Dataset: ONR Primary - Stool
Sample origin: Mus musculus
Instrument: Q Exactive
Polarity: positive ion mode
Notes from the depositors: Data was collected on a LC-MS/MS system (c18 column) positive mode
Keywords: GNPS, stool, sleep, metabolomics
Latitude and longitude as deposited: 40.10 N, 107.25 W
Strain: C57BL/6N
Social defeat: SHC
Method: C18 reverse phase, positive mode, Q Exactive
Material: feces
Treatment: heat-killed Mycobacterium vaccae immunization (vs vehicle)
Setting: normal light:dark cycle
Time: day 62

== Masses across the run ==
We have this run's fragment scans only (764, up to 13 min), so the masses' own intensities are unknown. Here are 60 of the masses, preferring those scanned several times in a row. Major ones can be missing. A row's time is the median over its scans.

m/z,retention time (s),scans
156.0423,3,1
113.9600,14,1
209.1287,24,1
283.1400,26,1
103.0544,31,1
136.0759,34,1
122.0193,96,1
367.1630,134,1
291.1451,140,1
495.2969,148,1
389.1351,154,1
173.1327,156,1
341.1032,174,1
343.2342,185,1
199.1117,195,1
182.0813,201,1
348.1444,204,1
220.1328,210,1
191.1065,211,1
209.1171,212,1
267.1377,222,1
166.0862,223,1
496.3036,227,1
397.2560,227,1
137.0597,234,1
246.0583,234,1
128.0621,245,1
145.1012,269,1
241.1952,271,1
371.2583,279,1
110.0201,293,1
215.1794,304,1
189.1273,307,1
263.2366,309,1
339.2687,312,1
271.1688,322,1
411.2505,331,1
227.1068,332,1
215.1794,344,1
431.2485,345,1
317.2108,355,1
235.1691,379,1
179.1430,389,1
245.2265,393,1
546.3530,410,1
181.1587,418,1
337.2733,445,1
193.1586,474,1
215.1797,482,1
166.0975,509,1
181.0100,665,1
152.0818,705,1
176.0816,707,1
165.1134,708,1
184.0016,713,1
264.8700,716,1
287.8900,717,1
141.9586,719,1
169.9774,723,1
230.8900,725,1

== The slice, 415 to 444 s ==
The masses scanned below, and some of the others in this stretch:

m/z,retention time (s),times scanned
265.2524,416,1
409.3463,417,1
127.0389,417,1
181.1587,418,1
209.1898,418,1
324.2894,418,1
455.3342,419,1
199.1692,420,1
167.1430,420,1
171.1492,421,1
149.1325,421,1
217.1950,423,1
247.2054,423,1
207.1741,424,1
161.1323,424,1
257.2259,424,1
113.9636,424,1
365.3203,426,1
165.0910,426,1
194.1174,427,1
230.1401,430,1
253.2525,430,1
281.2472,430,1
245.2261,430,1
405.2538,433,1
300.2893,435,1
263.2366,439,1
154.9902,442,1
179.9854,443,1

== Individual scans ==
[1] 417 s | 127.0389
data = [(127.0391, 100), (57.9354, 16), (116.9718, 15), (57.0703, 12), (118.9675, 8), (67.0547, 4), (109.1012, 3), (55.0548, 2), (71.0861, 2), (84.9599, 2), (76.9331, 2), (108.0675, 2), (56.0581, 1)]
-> Tentative composition C6H7O3+. Possibly formed in the source.

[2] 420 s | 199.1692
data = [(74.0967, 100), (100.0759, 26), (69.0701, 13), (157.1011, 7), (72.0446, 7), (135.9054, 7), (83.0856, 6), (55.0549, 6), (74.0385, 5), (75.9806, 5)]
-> The ion is C12H23O2+. Some main peaks are unassigned, so the spectrum may be mixed.

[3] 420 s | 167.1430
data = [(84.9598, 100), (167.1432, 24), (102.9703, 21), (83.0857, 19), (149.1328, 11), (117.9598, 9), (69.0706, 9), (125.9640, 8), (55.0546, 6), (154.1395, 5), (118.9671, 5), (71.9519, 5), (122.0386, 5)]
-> Tentative composition C11H19O+. Some main peaks are unassigned, so the spectrum may be mixed.

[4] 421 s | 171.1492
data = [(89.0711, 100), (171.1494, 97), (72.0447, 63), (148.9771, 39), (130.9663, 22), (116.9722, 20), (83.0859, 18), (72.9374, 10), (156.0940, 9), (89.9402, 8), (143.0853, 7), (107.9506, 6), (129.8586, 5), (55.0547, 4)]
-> Tentatively 3-Cyclohexyl-1,1-dimethylurea, CN(C)C(=O)NC1CCCCC1 (C9H18N2O, [M+H]+). (p = 0.58).
Annotated peaks: 55.0547 C4H7+; 72.0447 C3H6NO+ loss of C6H13N; 83.0859 C6H11+ loss of C3H8N2O; 89.0711 C3H9N2O+ loss of C6H10; 171.1494 C9H19N2O+ (precursor)
Chance of each structure for C9H18N2O [M+H]+: 3-Cyclohexyl-1,1-dimethylurea, CN(C)C(=O)NC1CCCCC1 (0.58); none of these (0.42)

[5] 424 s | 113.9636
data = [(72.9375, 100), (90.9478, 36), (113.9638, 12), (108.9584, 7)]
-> Probably not a sample metabolite as such: iron adduct ion, FeC2H4NO+. (p = 0.97)

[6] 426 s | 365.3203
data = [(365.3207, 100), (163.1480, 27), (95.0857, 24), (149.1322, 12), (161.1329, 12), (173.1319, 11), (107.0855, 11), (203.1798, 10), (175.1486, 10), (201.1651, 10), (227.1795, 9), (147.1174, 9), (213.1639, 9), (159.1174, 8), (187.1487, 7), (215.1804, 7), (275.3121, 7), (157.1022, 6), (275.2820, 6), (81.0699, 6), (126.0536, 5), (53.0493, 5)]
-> Tentative composition C27H41+. (p = 0.56).
Annotated peaks: 81.0699 C6H9+; 95.0857 C7H11+; 107.0855 C8H11+; 147.1174 C11H15+; 149.1322 C11H17+; 157.1022 C12H13+; 159.1174 C12H15+; 161.1329 C12H17+; 163.1480 C12H19+; 173.1319 C13H17+; 175.1486 C13H19+; 187.1487 C14H19+; 203.1798 C15H23+; 213.1639 C16H21+; 215.1804 C16H23+; 227.1795 C17H23+; 365.3207 C27H41+ (precursor)
Chance of each structure for C27H40 [M+H]+: C=C(C)C=CC=C(C)C1=CCC2C3CCC4CCCCC4(C)C3CCC12C (0.13); CC=CC(C)=CC=CCC(C)C=CC=C(C)C=CC1=C(C)CCCC1(C)C (0.04); none of these (0.83)

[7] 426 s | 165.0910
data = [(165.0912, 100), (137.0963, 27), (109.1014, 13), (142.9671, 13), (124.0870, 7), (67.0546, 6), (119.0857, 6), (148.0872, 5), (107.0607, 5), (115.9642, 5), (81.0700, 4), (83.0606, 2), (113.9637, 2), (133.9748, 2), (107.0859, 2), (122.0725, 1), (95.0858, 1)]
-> Tentatively Duroquinone, CC1=C(C)C(=O)C(C)=C(C)C1=O (C10H12O2, [M+H]+). (p = 0.63).
Annotated peaks: 67.0546 C5H7+ loss of C5H6O2; 81.0700 C6H9+ loss of C4H4O2; 95.0858 C7H11+ loss of C3H2O2; 107.0859 C8H11+ loss of C2H2O2; 109.1014 C8H13+ loss of C2O2; 119.0857 C9H11+ loss of CH2O2; 137.0963 C9H13O+ loss of CO; 165.0912 C10H13O2+ (precursor)
Chance of each structure for C10H12O2 [M+H]+: Duroquinone, CC1=C(C)C(=O)C(C)=C(C)C1=O (0.63); CC1=C2CCC(C)C=C2OC1=O (0.04); none of these (0.33)

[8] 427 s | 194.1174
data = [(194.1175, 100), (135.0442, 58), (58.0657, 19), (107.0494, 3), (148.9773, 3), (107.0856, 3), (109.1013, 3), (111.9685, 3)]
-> Tentatively (4-carboxyphenyl)methyl-trimethylazanium, C[N+](C)(C)Cc1ccc(C(=O)O)cc1 (C11H16NO2, [M]+). (p = 0.57).
Annotated peaks: 58.0657 C3H8N+; 107.0494 C7H7O+ loss of C4H9NO; 107.0856 C8H11+ loss of C3H5NO2; 109.1013 C8H13+ loss of C3H3NO2; 135.0442 C8H7O2+ loss of C3H9N; 194.1175 C11H16NO2+ (precursor)
Chance of each structure for C11H16NO2 [M]+: (4-carboxyphenyl)methyl-trimethylazanium, C[N+](C)(C)Cc1ccc(C(=O)O)cc1 (0.57); (3-carboxyphenyl)methyl-trimethylazanium, C[N+](C)(C)Cc1cccc(C(=O)O)c1 (0.06); none of these (0.37)

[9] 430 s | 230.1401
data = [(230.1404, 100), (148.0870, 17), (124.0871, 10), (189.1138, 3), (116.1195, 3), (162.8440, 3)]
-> The ion is C12H16N5+. A better scan would help confirm this. (p = 0.98).
Annotated peaks: 124.0871 C6H10N3+; 148.0870 C8H10N3+ loss of C4H6N2; 189.1138 C10H13N4+ loss of C2H3N; 230.1404 C12H16N5+ (precursor)

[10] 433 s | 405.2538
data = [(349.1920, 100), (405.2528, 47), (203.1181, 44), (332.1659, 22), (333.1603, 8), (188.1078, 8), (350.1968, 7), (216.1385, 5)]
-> Ion C26H33N2O2+, likely [M+H]+ of C26H32N2O2; structure open. (p = 0.73).
Annotated peaks: 188.1078 C12H14NO+; 203.1181 C12H15N2O+; 216.1385 C14H18NO+; 332.1659 C22H22NO2+ loss of C4H11N; 333.1603 C21H21N2O2+ loss of C5H12; 349.1920 C22H25N2O2+ loss of C4H8; 405.2528 C26H33N2O2+ (precursor)

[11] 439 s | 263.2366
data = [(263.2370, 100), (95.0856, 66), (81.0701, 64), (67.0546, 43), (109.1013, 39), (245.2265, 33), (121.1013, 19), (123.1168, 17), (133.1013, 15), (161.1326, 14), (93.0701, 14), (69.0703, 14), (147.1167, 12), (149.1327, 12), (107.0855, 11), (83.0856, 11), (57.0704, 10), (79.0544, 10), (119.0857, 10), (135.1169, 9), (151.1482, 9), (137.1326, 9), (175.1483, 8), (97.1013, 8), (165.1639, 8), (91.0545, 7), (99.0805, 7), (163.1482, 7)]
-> The ion is C18H31O+. (p = 1.00).
Annotated peaks: 57.0704 C4H9+; 67.0546 C5H7+; 69.0703 C5H9+; 79.0544 C6H7+; 81.0701 C6H9+; 83.0856 C6H11+; 91.0545 C7H7+; 93.0701 C7H9+; 95.0856 C7H11+; 97.1013 C7H13+; 99.0805 C6H11O+; 107.0855 C8H11+; 109.1013 C8H13+; 119.0857 C9H11+; 121.1013 C9H13+; 123.1168 C9H15+; 133.1013 C10H13+; 135.1169 C10H15+; 137.1326 C10H17+; 147.1167 C11H15+; 149.1327 C11H17+; 151.1482 C11H19+; 161.1326 C12H17+; 163.1482 C12H19+; 165.1639 C12H21+ loss of C6H10O; 175.1483 C13H19+ loss of C5H12O; 245.2265 C18H29+ loss of H2O; 263.2370 C18H31O+ (precursor)

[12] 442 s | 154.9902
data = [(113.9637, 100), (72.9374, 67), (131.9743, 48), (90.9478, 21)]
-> Reads as inorganic or metal-containing ion. (p = 0.80)

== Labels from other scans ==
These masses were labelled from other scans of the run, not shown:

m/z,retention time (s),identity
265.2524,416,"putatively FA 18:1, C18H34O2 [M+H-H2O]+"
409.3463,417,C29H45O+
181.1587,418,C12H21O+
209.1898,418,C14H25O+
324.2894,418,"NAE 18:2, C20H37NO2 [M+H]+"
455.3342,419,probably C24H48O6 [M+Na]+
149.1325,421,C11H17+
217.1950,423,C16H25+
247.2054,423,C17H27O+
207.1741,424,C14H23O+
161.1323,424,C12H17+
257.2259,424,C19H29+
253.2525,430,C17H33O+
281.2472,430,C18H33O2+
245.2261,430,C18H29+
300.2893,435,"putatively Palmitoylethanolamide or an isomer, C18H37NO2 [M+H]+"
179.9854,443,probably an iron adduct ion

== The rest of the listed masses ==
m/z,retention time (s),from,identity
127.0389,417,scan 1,tentatively C6H7O3+
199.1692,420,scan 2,probably C12H23O2+ (the spectrum may be mixed)
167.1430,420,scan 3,tentatively C11H19O+ (the spectrum may be mixed)
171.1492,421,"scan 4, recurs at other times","tentatively 3-Cyclohexyl-1,1-dimethylurea, C9H18N2O [M+H]+ (perhaps background, or a peak's tail)"
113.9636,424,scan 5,probably an iron adduct ion
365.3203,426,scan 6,tentatively C27H41+
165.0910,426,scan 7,"tentatively Duroquinone, C10H12O2 [M+H]+"
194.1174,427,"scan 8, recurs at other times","tentatively (4-carboxyphenyl)methyl-trimethylazanium, C11H16NO2 [M]+, usually a lab contaminant (perhaps background, or a peak's tail)"
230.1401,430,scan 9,probably C12H16N5+
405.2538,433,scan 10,probably C26H32N2O2 [M+H]+
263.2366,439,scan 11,C18H31O+
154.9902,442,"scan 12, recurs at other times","probably an inorganic or metal-containing ion (perhaps background, or a peak's tail)"